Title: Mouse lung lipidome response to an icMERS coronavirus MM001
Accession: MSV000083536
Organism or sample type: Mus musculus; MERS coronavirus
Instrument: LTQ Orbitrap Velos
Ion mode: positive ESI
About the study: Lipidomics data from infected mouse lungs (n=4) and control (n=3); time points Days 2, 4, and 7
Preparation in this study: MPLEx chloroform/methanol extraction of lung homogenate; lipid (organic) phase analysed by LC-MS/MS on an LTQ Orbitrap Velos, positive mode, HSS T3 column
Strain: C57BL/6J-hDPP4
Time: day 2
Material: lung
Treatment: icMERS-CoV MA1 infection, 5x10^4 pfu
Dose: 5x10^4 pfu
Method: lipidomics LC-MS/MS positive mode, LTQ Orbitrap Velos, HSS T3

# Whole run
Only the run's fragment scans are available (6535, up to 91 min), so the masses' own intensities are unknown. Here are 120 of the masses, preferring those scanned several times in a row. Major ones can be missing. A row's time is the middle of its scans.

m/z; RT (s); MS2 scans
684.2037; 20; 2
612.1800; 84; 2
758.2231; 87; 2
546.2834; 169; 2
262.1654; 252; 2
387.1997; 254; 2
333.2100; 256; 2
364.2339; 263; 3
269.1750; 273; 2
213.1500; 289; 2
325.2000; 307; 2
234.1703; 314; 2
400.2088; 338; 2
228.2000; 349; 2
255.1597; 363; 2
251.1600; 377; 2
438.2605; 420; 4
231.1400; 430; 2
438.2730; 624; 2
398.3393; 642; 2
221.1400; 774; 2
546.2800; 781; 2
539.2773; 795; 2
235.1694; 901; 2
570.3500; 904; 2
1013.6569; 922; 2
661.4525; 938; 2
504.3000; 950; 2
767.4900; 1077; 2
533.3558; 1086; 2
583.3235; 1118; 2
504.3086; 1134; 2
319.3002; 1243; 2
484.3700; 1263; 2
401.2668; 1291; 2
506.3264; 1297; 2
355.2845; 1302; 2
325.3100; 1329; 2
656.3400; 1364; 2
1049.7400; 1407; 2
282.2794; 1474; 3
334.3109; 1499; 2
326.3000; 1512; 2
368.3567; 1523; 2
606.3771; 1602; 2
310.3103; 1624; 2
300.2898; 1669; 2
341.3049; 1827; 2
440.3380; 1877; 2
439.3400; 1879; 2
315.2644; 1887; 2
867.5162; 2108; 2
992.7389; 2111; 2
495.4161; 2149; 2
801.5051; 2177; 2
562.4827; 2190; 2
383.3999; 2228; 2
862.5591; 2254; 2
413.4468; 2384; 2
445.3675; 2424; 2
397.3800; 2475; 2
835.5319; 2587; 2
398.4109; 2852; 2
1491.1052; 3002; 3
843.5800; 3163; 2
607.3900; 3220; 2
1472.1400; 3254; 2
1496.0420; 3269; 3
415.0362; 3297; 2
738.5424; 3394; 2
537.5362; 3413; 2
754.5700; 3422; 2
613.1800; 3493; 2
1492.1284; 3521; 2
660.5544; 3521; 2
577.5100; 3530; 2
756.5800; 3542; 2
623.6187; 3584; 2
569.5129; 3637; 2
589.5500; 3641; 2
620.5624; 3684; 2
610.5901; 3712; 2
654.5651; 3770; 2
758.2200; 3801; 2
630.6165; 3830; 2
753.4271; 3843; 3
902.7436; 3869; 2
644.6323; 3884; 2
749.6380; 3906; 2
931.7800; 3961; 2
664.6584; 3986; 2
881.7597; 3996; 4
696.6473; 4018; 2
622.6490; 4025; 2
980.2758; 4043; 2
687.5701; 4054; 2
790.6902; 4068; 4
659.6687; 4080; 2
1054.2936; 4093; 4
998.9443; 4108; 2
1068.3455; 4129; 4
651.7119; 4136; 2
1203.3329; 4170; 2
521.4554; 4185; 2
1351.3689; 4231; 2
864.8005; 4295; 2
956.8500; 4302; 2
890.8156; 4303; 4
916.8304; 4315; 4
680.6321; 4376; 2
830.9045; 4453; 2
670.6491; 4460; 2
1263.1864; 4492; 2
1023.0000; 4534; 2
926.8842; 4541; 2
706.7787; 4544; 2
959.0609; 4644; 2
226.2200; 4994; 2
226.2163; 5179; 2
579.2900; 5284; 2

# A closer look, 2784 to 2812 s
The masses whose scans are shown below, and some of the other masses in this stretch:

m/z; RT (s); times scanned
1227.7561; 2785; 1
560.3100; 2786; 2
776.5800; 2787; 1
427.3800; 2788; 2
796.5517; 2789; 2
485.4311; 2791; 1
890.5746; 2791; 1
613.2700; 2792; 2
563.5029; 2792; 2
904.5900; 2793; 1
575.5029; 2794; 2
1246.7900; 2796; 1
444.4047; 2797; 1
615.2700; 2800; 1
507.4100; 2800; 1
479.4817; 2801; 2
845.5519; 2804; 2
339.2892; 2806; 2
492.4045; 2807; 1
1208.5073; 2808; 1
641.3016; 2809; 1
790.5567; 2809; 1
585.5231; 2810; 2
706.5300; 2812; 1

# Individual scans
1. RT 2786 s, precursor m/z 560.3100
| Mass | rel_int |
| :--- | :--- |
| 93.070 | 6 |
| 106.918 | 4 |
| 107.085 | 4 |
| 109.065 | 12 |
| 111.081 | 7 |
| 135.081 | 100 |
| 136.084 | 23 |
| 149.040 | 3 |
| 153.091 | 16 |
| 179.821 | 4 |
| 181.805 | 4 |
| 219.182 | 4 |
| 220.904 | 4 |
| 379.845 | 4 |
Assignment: Fragments with one fitting formula: 111.081 C7H11O+, 93.070 C7H9+.

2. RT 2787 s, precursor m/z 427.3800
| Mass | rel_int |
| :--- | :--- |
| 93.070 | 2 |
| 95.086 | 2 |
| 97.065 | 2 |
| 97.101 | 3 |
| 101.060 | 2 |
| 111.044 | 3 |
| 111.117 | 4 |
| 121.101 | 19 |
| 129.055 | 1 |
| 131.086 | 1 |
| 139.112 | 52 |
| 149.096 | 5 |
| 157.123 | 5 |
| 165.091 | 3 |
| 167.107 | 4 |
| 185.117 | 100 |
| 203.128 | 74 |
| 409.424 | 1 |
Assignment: Likely formula C26H50O4 ([M+H]+, ion C26H51O4+). Confidence 1.00. Class: Fatty Acyls.
Ranked candidates for C26H50O4 [M+H]+:
- bis (2ethylhexyl) sebacate, CCCCC(CC)COC(=O)CCCCCCCCC(=O)OCC(CC)CCCC 0.22
- Dioctyl sebacate, CCCCCCCCOC(=O)CCCCCCCCC(=O)OCCCCCCCC 0.09
- not listed 0.69

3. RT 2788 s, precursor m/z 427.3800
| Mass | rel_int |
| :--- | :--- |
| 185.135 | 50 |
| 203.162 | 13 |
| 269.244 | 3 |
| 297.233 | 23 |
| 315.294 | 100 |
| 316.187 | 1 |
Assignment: Ion formula C26H51O4+; adduct and structure open. A better scan would help confirm this. Much of the strong signal is not assigned to this ion.

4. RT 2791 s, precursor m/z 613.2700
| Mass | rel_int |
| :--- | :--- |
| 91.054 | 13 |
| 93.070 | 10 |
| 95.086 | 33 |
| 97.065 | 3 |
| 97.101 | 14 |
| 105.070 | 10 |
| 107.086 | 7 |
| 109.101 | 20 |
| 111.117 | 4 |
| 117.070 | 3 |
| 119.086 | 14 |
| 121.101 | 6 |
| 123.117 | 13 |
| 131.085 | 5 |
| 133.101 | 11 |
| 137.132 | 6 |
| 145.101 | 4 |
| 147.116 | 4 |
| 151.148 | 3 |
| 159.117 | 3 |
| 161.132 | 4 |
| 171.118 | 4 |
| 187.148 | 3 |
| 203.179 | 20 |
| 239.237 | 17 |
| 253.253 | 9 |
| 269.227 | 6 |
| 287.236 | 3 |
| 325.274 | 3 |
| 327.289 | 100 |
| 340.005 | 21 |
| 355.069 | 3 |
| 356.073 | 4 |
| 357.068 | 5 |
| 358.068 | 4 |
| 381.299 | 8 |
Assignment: Fragments with one fitting formula: 119.086 C9H11+, 109.101 C8H13+, 97.101 C7H13+, 95.086 C7H11+, 91.054 C7H7+. Ranked ion formulas (unconfirmed): C26H45O16+, score 0.60. The first would be C26H44O16 as [M+H]+.

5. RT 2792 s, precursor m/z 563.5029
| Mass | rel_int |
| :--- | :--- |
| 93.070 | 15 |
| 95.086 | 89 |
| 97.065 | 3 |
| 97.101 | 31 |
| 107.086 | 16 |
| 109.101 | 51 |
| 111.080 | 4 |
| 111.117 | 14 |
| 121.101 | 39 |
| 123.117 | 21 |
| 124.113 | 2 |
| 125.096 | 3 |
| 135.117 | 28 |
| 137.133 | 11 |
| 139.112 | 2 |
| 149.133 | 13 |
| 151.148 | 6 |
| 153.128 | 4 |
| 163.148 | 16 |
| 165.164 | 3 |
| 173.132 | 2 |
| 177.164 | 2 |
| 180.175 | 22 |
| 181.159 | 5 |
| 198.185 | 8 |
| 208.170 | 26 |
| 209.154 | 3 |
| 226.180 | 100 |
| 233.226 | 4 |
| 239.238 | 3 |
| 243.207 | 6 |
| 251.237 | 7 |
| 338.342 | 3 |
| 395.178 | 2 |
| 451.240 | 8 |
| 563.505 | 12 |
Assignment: Ion formula C36H67O4+; adduct and structure open. Confidence 0.99.

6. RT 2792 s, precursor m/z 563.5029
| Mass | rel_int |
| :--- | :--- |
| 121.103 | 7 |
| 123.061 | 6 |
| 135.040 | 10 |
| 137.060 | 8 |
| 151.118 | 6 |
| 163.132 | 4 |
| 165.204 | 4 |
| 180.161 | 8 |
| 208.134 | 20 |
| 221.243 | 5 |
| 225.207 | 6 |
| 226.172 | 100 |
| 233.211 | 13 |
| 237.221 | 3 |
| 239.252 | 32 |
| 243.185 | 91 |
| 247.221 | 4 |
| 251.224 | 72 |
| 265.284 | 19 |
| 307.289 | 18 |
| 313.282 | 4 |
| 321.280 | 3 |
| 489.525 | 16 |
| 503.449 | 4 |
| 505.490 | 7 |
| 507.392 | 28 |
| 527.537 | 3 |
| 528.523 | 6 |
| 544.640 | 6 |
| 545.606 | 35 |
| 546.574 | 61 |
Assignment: Ion formula C36H67O4+; adduct and structure open. A better scan would help confirm this.

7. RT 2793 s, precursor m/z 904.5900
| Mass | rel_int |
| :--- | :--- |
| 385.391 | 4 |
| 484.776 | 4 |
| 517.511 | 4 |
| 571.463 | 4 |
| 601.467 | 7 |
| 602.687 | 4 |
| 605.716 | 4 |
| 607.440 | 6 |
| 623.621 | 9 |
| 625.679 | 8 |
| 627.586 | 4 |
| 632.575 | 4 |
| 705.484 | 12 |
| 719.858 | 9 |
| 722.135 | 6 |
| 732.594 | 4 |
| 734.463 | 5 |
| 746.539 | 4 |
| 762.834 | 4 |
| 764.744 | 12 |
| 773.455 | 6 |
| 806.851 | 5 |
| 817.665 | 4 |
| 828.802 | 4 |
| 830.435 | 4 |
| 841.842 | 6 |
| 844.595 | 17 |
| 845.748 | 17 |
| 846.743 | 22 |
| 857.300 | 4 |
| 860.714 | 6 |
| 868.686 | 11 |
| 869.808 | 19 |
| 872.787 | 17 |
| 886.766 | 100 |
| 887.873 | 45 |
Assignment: Tentative composition C47H87NO13P+. Much of the strong signal is not assigned to this ion.

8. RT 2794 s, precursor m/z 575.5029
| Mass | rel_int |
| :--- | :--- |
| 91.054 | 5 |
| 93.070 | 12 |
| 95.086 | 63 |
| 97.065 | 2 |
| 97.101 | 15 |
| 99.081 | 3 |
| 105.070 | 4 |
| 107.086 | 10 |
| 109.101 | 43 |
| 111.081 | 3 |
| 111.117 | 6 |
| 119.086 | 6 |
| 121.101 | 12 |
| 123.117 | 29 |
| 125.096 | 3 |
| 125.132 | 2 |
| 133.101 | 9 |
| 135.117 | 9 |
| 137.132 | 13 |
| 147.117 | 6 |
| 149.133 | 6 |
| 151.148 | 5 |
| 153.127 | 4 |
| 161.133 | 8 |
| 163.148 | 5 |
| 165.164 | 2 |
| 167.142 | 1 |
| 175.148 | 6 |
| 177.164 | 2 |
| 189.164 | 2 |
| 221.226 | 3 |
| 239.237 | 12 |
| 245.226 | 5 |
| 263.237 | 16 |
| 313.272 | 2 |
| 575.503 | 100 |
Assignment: Likely formula C37H68O5 ([M+H-H2O]+, ion C37H67O4+). Confidence 0.95. Class: Glycerolipids.

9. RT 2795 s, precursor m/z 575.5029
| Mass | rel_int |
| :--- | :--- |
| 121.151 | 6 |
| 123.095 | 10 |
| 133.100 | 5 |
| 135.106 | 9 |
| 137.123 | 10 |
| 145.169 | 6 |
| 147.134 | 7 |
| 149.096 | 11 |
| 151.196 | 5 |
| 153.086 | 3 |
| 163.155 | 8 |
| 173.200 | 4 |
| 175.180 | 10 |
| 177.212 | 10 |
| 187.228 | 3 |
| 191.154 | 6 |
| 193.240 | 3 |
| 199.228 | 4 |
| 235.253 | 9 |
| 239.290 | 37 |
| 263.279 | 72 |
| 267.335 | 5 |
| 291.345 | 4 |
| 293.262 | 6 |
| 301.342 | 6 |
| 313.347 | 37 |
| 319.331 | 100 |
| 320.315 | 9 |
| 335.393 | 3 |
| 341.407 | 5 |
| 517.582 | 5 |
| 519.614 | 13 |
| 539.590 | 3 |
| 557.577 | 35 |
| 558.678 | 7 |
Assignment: Ion formula C37H67O4+; adduct and structure open. A better scan would help confirm this.

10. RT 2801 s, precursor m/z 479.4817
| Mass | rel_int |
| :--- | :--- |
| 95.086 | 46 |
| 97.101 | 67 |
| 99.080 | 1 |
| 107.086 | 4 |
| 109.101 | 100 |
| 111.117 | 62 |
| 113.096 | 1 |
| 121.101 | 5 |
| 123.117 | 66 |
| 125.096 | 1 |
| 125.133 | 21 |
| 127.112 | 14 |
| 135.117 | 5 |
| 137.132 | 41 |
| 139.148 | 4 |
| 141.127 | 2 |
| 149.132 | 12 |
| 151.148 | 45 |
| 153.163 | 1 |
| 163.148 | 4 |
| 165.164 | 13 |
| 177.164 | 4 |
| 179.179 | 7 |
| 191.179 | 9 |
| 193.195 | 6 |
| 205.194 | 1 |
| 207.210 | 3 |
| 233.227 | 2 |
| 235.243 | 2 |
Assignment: Fragments with one fitting formula: 123.117 C9H15+, 111.117 C8H15+, 109.101 C8H13+, 97.101 C7H13+, 95.086 C7H11+. Ranked ion formulas (unconfirmed): C32H63O2+, score 0.74.

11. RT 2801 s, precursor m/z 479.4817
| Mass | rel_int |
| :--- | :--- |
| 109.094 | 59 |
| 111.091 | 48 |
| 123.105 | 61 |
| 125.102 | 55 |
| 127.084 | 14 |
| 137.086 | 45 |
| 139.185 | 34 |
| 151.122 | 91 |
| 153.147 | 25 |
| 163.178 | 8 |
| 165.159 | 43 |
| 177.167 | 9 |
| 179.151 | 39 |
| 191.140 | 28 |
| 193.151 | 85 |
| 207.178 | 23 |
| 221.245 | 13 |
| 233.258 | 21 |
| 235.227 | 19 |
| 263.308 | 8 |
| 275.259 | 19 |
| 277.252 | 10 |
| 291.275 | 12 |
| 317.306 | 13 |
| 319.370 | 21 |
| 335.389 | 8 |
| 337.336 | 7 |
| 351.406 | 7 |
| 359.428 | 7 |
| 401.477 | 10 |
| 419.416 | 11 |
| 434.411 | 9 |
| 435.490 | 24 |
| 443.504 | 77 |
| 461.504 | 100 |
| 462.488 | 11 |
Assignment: Losses from the precursor: HCl to 443.504, CO2 to 435.490.

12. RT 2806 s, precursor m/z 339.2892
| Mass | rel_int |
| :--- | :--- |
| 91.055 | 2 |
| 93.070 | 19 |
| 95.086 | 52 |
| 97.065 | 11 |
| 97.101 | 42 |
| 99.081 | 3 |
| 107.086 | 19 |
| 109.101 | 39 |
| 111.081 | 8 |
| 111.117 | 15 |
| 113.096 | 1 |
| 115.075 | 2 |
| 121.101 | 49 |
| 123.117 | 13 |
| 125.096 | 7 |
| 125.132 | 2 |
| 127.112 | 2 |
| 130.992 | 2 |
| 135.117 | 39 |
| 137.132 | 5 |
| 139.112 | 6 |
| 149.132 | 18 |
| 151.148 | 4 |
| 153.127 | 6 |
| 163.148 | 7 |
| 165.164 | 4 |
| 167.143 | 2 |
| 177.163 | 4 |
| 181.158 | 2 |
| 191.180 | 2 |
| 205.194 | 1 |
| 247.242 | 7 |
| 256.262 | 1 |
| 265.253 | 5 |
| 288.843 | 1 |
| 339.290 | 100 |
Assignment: Ion formula C21H39O3+; adduct and structure open. Confidence 1.00.

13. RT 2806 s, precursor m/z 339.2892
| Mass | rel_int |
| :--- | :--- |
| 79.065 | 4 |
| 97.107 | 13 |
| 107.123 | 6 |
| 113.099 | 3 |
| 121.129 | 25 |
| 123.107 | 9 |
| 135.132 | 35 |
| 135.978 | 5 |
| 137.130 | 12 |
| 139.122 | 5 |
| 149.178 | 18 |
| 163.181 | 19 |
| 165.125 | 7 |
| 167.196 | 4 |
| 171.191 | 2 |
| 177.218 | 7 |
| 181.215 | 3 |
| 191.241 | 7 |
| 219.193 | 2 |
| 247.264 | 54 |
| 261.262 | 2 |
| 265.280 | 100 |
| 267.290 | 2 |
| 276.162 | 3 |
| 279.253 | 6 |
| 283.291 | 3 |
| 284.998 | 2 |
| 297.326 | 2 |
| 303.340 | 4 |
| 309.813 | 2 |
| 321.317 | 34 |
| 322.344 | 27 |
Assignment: Ion formula C21H39O3+; adduct and structure open. A better scan would help confirm this.

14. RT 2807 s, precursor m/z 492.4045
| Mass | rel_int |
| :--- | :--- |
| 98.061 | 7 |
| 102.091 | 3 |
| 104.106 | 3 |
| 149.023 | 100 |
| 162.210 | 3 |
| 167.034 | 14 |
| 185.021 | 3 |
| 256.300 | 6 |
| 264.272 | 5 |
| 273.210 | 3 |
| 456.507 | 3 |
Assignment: Tentative composition C30H54NO4+. Confidence 0.71. Class: Benzene and substituted derivatives.
Ranked candidates for C30H50O4 [M+NH4]+:
- Diundecyl phthalate, CCCCCCCCCCCOC(=O)c1ccccc1C(=O)OCCCCCCCCCCC 0.44
- not listed 0.56

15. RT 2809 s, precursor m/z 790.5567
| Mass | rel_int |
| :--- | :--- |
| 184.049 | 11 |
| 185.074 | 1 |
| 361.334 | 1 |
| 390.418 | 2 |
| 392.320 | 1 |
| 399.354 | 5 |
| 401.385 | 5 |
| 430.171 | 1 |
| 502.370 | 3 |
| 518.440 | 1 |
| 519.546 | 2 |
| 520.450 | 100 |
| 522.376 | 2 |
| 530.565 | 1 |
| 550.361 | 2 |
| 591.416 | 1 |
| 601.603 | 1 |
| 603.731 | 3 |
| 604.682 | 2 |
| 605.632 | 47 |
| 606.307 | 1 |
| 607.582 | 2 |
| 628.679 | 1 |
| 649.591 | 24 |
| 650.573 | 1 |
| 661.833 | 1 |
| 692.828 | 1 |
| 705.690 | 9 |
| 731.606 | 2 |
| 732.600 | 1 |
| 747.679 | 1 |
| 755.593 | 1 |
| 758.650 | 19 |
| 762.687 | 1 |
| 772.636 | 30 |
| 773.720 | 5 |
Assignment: Tentative composition C42H81NO10P+. A better scan would help confirm this. Confidence 0.69.

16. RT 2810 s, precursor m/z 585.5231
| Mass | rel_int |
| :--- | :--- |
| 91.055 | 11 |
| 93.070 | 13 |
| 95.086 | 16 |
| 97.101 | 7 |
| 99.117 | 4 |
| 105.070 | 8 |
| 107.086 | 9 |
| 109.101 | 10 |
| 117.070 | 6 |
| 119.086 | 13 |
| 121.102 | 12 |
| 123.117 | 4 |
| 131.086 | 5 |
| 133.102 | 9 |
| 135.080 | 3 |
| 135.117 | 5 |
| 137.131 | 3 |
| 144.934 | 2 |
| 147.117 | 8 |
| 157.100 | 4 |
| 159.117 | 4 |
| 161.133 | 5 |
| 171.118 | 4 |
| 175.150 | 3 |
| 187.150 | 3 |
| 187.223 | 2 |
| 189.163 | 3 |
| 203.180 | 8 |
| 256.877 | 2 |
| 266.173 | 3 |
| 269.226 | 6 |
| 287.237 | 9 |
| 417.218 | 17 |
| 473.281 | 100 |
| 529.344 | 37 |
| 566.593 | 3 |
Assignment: Fragments with one fitting formula: 121.102 C9H13+, 119.086 C9H11+, 95.086 C7H11+, 93.070 C7H9+, 91.055 C7H7+.

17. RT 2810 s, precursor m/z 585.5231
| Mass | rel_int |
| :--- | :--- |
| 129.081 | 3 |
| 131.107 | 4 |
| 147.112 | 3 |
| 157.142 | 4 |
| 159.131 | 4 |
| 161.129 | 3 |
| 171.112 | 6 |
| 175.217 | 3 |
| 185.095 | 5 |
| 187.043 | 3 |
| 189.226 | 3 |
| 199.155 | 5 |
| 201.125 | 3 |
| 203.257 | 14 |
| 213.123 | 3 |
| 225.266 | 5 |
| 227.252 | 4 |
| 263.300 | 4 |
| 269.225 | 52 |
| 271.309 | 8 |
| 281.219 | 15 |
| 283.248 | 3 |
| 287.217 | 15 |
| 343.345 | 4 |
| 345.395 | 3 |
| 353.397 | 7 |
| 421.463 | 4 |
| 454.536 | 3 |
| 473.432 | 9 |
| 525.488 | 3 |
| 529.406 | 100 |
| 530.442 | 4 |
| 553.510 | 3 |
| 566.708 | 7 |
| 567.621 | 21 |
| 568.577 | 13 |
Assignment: Tentative composition C39H69O3+. Much of the strong signal is not assigned to this ion.

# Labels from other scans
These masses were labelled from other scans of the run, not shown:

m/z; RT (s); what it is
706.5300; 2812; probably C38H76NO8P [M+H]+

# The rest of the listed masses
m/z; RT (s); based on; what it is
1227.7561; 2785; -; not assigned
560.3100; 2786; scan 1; not assigned
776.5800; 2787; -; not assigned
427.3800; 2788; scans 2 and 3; probably C26H50O4 [M+H]+
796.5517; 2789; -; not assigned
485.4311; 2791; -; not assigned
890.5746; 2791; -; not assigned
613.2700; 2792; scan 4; not assigned
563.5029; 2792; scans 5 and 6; C36H67O4+
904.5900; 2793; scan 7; tentatively C47H87NO13P+ (the spectrum may be mixed)
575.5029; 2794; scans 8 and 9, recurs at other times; probably C37H68O5 [M+H-H2O]+ (perhaps background, or a peak's tail)
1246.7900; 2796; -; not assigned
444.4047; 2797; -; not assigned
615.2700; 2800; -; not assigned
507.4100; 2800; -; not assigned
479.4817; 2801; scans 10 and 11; not assigned
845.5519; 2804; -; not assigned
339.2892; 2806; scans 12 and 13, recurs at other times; C21H39O3+ (perhaps background, or a peak's tail)
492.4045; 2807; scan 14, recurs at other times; tentatively C30H54NO4+ (perhaps background, or a peak's tail)
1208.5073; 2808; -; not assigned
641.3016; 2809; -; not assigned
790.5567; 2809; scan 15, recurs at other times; tentatively C42H81NO10P+ (perhaps background, or a peak's tail)
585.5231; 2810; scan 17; tentatively C39H69O3+ (the spectrum may be mixed)